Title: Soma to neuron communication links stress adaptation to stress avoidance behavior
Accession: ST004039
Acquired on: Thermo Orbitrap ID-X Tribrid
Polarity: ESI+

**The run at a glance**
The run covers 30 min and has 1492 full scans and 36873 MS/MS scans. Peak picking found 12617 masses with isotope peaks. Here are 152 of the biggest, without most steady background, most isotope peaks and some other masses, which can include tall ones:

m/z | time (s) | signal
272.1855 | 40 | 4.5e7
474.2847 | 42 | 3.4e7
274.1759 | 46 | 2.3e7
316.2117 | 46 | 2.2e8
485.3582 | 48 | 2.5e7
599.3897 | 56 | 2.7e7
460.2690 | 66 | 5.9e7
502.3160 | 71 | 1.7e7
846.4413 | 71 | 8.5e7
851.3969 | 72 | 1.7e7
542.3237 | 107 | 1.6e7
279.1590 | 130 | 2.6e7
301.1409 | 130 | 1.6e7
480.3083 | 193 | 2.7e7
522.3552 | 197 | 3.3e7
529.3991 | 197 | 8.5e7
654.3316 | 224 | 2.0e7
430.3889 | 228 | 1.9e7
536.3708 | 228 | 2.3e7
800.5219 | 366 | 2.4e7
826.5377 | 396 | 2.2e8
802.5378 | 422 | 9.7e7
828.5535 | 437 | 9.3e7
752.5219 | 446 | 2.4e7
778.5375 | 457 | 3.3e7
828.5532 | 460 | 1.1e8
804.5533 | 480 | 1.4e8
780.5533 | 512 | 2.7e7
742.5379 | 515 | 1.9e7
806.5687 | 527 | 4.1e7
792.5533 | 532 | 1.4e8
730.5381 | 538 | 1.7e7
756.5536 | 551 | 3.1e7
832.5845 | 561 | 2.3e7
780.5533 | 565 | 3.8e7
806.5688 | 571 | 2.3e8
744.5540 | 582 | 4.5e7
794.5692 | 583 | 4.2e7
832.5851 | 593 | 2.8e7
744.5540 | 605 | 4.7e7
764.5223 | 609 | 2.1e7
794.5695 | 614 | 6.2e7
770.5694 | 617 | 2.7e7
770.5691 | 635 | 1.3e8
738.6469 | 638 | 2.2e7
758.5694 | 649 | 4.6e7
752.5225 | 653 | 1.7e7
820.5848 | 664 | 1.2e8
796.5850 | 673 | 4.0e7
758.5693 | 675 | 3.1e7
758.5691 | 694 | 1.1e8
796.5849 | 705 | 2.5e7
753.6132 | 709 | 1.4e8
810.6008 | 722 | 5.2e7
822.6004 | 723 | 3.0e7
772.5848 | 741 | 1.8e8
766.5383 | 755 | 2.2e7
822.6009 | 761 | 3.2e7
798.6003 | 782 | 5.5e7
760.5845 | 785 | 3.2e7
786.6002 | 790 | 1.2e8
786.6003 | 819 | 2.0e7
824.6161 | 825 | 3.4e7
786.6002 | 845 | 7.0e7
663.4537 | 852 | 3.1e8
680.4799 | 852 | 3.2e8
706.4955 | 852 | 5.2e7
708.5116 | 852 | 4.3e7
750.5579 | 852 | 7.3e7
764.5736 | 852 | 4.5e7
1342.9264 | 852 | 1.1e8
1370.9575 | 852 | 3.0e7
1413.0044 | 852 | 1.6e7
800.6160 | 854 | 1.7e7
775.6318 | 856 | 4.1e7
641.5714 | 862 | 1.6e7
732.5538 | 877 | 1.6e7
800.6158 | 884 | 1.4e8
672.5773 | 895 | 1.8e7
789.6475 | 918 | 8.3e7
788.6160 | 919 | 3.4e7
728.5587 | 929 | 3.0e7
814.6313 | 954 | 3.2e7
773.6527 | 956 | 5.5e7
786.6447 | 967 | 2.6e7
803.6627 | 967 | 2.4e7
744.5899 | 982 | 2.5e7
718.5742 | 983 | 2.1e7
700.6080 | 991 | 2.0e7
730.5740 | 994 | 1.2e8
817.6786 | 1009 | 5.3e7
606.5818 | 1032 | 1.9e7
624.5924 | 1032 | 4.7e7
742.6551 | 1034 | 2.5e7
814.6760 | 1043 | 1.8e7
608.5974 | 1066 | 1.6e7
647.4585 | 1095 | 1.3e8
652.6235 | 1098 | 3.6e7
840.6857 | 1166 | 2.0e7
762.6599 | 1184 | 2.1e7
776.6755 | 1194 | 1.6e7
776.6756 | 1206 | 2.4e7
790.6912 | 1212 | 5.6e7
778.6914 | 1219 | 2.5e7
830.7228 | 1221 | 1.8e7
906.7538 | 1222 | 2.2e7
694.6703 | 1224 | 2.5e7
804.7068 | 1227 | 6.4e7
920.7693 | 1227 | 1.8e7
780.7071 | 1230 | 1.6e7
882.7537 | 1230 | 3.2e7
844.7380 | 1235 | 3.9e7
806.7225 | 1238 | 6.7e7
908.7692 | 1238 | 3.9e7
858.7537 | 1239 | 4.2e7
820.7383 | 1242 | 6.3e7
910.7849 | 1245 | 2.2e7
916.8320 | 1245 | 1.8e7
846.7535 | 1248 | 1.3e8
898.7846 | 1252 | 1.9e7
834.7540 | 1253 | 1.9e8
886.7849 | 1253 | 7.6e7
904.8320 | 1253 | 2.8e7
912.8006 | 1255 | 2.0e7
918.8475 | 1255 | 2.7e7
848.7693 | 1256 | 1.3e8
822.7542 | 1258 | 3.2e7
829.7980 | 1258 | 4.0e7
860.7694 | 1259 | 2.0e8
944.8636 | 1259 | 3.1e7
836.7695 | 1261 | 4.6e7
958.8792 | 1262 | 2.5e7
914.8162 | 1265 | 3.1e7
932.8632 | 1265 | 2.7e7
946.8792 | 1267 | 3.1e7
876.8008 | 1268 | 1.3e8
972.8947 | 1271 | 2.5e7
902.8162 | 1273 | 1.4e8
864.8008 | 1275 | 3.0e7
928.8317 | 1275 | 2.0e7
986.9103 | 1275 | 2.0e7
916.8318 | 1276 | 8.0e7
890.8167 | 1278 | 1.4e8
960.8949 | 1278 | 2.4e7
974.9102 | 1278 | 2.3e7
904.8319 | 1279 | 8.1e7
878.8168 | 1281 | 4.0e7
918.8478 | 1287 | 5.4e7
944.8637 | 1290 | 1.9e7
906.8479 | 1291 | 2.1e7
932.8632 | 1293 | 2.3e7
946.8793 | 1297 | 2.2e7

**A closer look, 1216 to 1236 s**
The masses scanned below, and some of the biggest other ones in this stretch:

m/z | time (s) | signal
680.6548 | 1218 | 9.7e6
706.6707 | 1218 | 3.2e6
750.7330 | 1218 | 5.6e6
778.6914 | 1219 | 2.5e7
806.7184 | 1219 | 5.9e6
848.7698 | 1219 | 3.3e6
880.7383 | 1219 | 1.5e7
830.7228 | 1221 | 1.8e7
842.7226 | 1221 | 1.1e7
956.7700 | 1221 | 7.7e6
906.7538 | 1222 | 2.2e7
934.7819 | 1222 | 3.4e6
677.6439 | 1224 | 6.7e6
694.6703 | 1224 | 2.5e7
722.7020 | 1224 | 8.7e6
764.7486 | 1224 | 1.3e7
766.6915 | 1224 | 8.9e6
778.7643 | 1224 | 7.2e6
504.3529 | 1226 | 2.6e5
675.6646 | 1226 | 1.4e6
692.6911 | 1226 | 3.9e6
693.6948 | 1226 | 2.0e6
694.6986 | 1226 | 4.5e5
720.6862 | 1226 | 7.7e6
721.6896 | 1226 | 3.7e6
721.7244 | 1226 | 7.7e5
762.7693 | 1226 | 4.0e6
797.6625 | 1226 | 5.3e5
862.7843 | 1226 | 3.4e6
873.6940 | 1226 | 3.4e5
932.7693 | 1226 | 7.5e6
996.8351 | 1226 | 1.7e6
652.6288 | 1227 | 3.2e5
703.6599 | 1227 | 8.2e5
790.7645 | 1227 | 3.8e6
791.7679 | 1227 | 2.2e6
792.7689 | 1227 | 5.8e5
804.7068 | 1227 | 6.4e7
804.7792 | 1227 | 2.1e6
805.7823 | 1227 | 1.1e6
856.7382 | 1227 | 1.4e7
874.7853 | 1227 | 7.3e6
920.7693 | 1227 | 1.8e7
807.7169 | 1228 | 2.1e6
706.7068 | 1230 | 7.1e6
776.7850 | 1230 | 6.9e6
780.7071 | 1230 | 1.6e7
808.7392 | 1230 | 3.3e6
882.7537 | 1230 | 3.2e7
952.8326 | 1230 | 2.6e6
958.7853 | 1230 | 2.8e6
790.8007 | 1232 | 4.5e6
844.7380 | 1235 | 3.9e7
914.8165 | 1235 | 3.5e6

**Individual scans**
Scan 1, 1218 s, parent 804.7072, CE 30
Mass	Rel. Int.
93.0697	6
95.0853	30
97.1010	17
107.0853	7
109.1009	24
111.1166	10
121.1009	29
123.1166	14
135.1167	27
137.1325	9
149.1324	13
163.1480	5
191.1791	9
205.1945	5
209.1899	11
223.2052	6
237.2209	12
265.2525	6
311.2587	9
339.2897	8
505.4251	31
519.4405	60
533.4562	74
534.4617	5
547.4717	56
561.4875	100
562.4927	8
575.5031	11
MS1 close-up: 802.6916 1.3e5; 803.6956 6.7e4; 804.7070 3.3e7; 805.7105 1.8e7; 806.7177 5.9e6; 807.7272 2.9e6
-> [M+NH4]+ of TG 47:3, C50H90O6 (rule-based lipid annotation).
Peaks: 93.0697: C7H9+; 95.0853: C7H11+; 97.1010: C7H13+; 107.0853: C8H11+; 109.1009: C8H13+; 111.1166: C8H15+; 121.1009: C9H13+; 123.1166: C9H15+; 135.1167: C10H15+; 137.1325: C10H17+; 149.1324: C11H17+; 163.1480: C12H19+; 191.1791: C14H23+; 205.1945: C15H25+; 209.1899: C14H25O+; 223.2052: C15H27O+; 237.2209: C16H29O+; 265.2525: C18H33O+; 339.2897: C21H39O3+; 505.4251: C32H57O4+; 519.4405: C33H59O4+; 533.4562: C34H61O4+; 547.4717: C35H63O4+; 561.4875: C36H65O4+; 575.5031: C37H67O4+

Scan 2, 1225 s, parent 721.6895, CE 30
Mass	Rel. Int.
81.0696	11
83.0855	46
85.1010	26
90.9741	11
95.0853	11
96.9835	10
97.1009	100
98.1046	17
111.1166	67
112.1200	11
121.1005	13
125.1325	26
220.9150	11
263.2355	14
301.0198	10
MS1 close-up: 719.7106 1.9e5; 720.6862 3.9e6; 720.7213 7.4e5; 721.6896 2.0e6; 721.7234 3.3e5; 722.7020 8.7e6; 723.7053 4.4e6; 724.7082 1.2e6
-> Composition C46H90NO4+; not identified further. What was isolated is the M+1 isotope of that ion. Confidence 0.93.

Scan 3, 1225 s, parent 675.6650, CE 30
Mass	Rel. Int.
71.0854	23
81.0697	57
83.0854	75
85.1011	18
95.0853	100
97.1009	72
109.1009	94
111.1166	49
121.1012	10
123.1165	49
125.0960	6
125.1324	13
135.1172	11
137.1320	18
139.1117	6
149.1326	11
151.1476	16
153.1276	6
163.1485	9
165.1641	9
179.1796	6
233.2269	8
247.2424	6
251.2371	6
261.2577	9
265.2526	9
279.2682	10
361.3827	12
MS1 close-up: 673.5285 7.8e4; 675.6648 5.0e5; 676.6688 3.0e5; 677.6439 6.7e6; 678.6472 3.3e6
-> Tentative composition C45H87O3+. Another ion of the same compound would help confirm this. Confidence 0.60.
Peaks: 71.0854: C5H11+; 81.0697: C6H9+; 83.0854: C6H11+; 85.1011: C6H13+; 95.0853: C7H11+; 97.1009: C7H13+; 109.1009: C8H13+; 111.1166: C8H15+; 121.1012: C9H13+; 123.1165: C9H15+; 125.0960: C8H13O+; 125.1324: C9H17+; 135.1172: C10H15+; 137.1320: C10H17+; 139.1117: C9H15O+; 149.1326: C11H17+; 151.1476: C11H19+; 153.1276: C10H17O+; 163.1485: C12H19+; 165.1641: C12H21+; 179.1796: C13H23+; 233.2269: C17H29+; 247.2424: C18H31+; 251.2371: C17H31O+; 261.2577: C19H33+; 265.2526: C18H33O+; 279.2682: C19H35O+; 361.3827: C26H49+

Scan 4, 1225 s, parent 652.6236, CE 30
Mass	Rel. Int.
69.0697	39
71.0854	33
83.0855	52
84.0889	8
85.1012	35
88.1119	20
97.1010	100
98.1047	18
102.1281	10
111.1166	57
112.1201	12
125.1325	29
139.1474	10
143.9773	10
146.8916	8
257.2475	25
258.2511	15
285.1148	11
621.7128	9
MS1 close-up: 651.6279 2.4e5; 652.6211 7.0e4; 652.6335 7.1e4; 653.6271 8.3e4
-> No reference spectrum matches. Formula: undetermined. Fragments with one fitting formula: 139.1474 C10H19+, 125.1325 C9H17+, 111.1166 C8H15+, 97.1010 C7H13+, 88.1119 C5H14N+, 85.1012 C6H13+, 83.0855 C6H11+, 71.0854 C5H11+, 69.0697 C5H9+. The spectrum may be mixed.

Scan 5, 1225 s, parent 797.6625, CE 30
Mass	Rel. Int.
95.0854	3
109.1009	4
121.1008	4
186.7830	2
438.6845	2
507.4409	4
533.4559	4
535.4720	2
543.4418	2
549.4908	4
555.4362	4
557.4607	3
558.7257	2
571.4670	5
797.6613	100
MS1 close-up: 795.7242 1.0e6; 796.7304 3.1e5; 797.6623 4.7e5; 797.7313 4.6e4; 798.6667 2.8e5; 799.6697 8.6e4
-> Tentative composition C49H90NaO6+. Confidence 0.53.
Peaks: 95.0854: C7H11+; 109.1009: C8H13+; 121.1008: C9H13+; 507.4409: C32H59O4+; 533.4559: C34H61O4+; 535.4720: C34H63O4+; 555.4362: C34H60NaO4+; 571.4670: C35H64NaO4+; 797.6613: C49H90NaO6+ precursor

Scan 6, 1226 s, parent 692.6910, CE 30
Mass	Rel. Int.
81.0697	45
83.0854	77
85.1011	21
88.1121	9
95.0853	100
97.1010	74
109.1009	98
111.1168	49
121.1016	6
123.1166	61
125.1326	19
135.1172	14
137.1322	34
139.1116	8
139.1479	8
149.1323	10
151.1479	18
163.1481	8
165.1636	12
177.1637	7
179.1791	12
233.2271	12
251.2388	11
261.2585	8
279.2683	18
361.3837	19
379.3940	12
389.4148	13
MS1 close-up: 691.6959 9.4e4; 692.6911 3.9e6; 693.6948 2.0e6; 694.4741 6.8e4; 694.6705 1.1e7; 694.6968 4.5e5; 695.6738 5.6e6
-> Tentative composition C45H90NO3+. Confidence 0.71.
Peaks: 81.0697: C6H9+; 83.0854: C6H11+; 85.1011: C6H13+; 95.0853: C7H11+; 97.1010: C7H13+; 109.1009: C8H13+; 111.1168: C8H15+; 121.1016: C9H13+; 123.1166: C9H15+; 125.1326: C9H17+; 135.1172: C10H15+; 137.1322: C10H17+; 139.1116: C9H15O+; 139.1479: C10H19+; 149.1323: C11H17+; 151.1479: C11H19+; 163.1481: C12H19+; 165.1636: C12H21+; 177.1637: C13H21+; 179.1791: C13H23+; 279.2683: C19H35O+

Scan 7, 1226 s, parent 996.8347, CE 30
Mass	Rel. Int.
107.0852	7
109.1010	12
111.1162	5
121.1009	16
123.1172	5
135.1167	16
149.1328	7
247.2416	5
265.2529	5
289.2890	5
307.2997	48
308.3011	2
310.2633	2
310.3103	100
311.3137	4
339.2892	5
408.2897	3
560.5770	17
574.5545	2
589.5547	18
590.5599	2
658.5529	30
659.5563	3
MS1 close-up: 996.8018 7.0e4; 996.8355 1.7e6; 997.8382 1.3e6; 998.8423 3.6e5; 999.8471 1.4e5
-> Tentatively CCCCCCC=CCCCCCCCC(=O)OC(COCCCCCCCCCCC=CCCCCCCCC)COP(=O)(O)OCCNC(=O)CCCCCCCCCCCCCCCCC or a related isomer (C59H114NO8P, [M+H]+). Confidence 0.51. Likely class: Glycerophospholipids.
Peaks: 107.0852: C8H11+; 109.1010: C8H13+; 111.1162: C8H15+; 121.1009: C9H13+; 123.1172: C9H15+; 135.1167: C10H15+; 149.1328: C11H17+; 247.2416: C18H31+; 265.2529: C18H33O+; 289.2890: C21H37+; 307.2997: C21H39O+; 310.3103: C20H40NO+; 339.2892: C21H39O3+; 560.5770: C38H74NO+; 589.5547: C39H73O3+; 658.5529: C38H77NO5P+

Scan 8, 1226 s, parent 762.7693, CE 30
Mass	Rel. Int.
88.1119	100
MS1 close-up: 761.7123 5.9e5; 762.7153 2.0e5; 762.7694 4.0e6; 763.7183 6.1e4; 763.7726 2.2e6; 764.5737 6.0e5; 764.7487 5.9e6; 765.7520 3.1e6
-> Tentative composition C50H100NO3+. Confidence 0.66.
Peaks: 88.1119: C5H14N+

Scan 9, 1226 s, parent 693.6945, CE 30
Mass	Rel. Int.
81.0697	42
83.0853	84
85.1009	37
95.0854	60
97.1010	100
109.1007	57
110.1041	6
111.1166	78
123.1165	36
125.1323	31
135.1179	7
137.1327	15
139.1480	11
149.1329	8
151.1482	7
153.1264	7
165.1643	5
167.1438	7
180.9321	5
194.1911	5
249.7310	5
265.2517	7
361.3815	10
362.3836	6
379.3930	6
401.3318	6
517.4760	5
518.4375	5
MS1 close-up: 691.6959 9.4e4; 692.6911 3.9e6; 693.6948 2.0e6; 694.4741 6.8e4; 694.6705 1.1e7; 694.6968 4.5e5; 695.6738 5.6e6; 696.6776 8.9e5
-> Tentative composition C45H90NO3+. What was isolated is the M+1 isotope of that ion. Confidence 0.81.

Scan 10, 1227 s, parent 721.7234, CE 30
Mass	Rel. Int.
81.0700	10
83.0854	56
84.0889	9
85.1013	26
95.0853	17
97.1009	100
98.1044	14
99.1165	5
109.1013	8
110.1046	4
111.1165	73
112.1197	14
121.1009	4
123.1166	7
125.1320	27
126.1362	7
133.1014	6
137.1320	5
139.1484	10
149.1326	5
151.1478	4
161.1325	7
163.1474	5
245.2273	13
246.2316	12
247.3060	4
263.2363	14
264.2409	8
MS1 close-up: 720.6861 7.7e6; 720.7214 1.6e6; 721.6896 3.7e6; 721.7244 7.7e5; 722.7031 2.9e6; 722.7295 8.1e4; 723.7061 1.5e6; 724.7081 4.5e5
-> Tentatively the lipid Cer 47:0;O3 (C47H95NO4, [M+H-H2O]+). What was isolated is the M+1 isotope of that ion. Confidence 0.66. The spectrum may be mixed.

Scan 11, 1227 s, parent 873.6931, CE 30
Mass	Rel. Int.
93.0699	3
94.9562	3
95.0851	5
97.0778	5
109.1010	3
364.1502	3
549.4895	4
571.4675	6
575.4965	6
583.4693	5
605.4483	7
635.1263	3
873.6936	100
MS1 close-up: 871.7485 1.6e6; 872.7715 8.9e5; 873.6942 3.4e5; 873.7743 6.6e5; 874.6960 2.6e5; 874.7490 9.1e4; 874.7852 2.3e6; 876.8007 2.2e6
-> Tentative composition C55H94NaO6+. Another ion of the same compound would help confirm this. The spectrum may be mixed.

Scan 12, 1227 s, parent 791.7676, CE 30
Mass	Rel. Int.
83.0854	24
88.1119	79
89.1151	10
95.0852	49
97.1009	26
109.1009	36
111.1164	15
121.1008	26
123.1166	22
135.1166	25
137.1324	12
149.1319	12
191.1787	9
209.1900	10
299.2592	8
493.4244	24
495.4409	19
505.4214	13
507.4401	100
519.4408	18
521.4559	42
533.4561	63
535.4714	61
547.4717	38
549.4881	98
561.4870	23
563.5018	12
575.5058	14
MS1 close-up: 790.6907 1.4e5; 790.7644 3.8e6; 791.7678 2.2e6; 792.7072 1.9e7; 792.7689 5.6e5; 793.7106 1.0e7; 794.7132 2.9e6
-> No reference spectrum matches. Formula: undetermined. Fragments with one fitting formula: 149.1319 C11H17+, 137.1324 C10H17+, 135.1166 C10H15+, 123.1166 C9H15+, 121.1008 C9H13+, 111.1164 C8H15+, 109.1009 C8H13+, 97.1009 C7H13+, 95.0852 C7H11+, 88.1119 C5H14N+, 83.0854 C6H11+.

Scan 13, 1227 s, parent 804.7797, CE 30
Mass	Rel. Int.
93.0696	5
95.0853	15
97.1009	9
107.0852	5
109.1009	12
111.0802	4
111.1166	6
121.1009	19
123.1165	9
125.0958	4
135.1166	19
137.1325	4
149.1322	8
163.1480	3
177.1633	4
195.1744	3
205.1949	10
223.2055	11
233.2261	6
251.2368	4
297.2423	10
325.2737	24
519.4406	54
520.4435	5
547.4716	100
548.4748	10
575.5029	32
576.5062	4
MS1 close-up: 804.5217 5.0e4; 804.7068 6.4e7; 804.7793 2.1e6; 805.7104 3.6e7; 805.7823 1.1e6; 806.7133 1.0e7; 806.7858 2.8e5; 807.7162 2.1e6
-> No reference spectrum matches. Formula: undetermined. Fragments with one fitting formula: 149.1322 C11H17+, 135.1166 C10H15+, 123.1165 C9H15+, 121.1009 C9H13+, 111.1166 C8H15+, 109.1009 C8H13+, 107.0852 C8H11+, 97.1009 C7H13+, 95.0853 C7H11+, 93.0696 C7H9+. The spectrum may be mixed.

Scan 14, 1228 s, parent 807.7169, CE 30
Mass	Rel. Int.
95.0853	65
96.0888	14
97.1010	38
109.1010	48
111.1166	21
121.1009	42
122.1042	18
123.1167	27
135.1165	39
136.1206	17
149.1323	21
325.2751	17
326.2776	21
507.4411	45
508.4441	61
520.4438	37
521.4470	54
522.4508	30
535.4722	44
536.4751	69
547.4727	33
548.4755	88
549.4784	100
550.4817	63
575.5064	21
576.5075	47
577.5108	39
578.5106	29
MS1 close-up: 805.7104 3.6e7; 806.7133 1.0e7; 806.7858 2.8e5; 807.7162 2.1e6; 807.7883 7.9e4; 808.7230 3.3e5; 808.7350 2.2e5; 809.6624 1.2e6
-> Tentative composition C49H95N2O6+. Another ion of the same compound would help confirm this. Confidence 0.79.
Peaks: 95.0853: C7H11+; 97.1010: C7H13+; 109.1010: C8H13+; 111.1166: C8H15+; 121.1009: C9H13+; 123.1167: C9H15+; 135.1165: C10H15+; 149.1323: C11H17+; 325.2751: C23H35N+•; 507.4411: C32H59O4+; 522.4508: C32H60NO4+; 535.4722: C34H63O4+; 547.4727: C35H63O4+; 550.4817: C34H64NO4+

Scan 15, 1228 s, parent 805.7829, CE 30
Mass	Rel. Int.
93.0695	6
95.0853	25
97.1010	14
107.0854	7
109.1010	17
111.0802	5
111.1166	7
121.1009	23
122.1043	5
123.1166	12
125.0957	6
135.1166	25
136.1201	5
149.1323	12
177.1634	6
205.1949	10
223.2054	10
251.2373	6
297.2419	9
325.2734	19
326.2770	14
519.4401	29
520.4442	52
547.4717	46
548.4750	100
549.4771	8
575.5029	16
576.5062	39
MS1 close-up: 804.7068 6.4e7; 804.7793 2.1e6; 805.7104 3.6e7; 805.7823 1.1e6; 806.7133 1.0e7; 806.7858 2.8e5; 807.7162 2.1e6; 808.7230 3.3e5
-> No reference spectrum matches. Formula: undetermined. Fragments with one fitting formula: 149.1323 C11H17+, 135.1166 C10H15+, 125.0957 C8H13O+, 123.1166 C9H15+, 121.1009 C9H13+, 111.1166 C8H15+, 111.0802 C7H11O+, 109.1010 C8H13+, 107.0854 C8H11+, 97.1010 C7H13+, 95.0853 C7H11+, 93.0695 C7H9+. The spectrum may be mixed.

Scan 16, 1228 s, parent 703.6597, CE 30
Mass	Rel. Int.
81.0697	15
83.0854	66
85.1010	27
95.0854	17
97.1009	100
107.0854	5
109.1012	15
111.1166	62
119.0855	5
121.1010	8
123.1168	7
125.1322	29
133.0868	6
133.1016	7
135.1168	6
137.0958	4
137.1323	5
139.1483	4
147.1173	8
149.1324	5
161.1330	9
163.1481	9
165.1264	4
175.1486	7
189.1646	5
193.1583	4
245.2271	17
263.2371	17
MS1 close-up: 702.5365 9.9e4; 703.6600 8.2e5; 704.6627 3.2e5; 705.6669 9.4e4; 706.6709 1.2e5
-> Tentative composition C46H87O4+.
Peaks: 81.0697: C6H9+; 83.0854: C6H11+; 85.1010: C6H13+; 95.0854: C7H11+; 97.1009: C7H13+; 107.0854: C8H11+; 109.1012: C8H13+; 111.1166: C8H15+; 119.0855: C9H11+; 121.1010: C9H13+; 123.1168: C9H15+; 125.1322: C9H17+; 133.1016: C10H13+; 135.1168: C10H15+; 137.0958: C9H13O+; 137.1323: C10H17+; 139.1483: C10H19+; 147.1173: C11H15+; 149.1324: C11H17+; 161.1330: C12H17+; 163.1481: C12H19+; 165.1264: C11H17O+; 175.1486: C13H19+; 193.1583: C13H21O+; 263.2371: C18H31O+

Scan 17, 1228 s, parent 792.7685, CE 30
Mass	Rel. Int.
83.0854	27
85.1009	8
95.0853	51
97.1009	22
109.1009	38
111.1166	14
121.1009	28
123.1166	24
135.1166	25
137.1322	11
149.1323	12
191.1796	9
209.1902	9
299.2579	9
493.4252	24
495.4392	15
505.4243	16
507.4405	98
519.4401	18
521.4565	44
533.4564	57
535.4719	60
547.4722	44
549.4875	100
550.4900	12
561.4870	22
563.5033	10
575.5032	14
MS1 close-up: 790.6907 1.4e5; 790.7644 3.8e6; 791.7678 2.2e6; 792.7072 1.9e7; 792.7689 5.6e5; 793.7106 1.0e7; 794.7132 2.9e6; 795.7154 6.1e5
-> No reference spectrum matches. Formula: undetermined. Fragments with one fitting formula: 149.1323 C11H17+, 137.1322 C10H17+, 135.1166 C10H15+, 123.1166 C9H15+, 121.1009 C9H13+, 111.1166 C8H15+, 109.1009 C8H13+, 97.1009 C7H13+, 95.0853 C7H11+, 85.1009 C6H13+, 83.0854 C6H11+. The spectrum may be mixed.

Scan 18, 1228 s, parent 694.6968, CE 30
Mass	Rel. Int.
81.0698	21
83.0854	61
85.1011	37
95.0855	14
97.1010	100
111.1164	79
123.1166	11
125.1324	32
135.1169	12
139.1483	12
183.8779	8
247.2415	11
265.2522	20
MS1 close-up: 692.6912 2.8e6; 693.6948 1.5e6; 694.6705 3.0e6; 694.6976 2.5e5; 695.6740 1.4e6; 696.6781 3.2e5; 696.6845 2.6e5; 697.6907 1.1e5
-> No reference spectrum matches. Tentative formulas, best first: C47H88N3+, score 0.39. Fragments with one fitting formula: 139.1483 C10H19+, 135.1169 C10H15+, 125.1324 C9H17+, 123.1166 C9H15+, 111.1164 C8H15+, 97.1010 C7H13+, 95.0855 C7H11+, 85.1011 C6H13+, 83.0854 C6H11+, 81.0698 C6H9+. The spectrum may be mixed.

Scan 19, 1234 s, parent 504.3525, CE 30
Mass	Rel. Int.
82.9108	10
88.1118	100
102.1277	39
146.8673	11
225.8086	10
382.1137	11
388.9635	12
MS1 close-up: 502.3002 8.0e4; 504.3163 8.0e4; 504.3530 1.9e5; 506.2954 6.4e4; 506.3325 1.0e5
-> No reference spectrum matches. Tentative formulas, best first: C26H50NO8+, score 0.27. Fragments with one fitting formula: 102.1277 C6H16N+, 88.1118 C5H14N+.

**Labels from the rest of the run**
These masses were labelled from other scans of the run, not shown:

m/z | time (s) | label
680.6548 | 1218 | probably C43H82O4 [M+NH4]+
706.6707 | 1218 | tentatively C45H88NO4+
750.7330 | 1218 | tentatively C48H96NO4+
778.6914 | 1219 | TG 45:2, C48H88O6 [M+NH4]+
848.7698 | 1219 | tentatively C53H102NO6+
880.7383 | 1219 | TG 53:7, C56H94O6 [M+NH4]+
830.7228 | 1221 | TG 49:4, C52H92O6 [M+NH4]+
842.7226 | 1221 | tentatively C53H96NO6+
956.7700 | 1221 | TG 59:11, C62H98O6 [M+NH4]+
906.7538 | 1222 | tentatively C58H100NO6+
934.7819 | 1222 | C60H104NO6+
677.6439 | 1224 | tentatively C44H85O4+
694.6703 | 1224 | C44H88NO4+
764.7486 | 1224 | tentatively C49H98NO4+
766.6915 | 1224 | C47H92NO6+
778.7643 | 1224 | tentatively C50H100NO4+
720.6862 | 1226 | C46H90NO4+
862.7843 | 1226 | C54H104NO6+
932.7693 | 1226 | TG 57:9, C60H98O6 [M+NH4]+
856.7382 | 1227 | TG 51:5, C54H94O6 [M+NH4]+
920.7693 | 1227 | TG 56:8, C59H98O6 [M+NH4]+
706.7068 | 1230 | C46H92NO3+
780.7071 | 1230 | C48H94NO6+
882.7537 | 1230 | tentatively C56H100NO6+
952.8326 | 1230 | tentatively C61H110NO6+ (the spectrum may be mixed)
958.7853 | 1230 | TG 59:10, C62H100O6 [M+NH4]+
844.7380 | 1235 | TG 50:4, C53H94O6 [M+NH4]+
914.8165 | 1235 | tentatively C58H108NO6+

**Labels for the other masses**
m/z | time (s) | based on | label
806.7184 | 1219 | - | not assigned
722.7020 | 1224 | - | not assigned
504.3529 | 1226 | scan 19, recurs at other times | not assigned (perhaps background, or a peak's tail)
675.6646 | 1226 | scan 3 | tentatively C45H87O3+
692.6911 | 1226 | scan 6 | tentatively C45H90NO3+
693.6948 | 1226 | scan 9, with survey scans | probably an isotope peak of 692.6911
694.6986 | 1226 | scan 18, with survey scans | probably an isotope peak of 692.6911
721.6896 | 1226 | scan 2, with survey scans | probably an isotope peak of 720.6862
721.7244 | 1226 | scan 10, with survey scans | probably an isotope peak of 720.7213
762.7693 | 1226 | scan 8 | tentatively C50H100NO3+
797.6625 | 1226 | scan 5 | tentatively C49H90NaO6+
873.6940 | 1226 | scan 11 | tentatively C55H94NaO6+ (the spectrum may be mixed)
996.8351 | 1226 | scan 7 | tentatively CCCCCCC=CCCCCCCCC(=O)OC(COCCCCCCCCCCC=CCCCCCCCC)COP(=O)(O)OCCNC(=O)CCCCCCCCCCCCCCCCC or an isomer, C59H114NO8P [M+H]+
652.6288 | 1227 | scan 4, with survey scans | probably an isotope peak of 651.6283
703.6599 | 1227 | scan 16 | tentatively C46H87O4+
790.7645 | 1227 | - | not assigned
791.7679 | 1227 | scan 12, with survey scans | probably an isotope peak of 790.7645
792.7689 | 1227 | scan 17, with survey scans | probably an isotope peak of 790.7645
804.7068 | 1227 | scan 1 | TG 47:3, C50H90O6 [M+NH4]+
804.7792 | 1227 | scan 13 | not assigned
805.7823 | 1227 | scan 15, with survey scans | probably an isotope peak of 804.7792
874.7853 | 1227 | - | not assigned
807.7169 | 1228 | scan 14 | tentatively C49H95N2O6+
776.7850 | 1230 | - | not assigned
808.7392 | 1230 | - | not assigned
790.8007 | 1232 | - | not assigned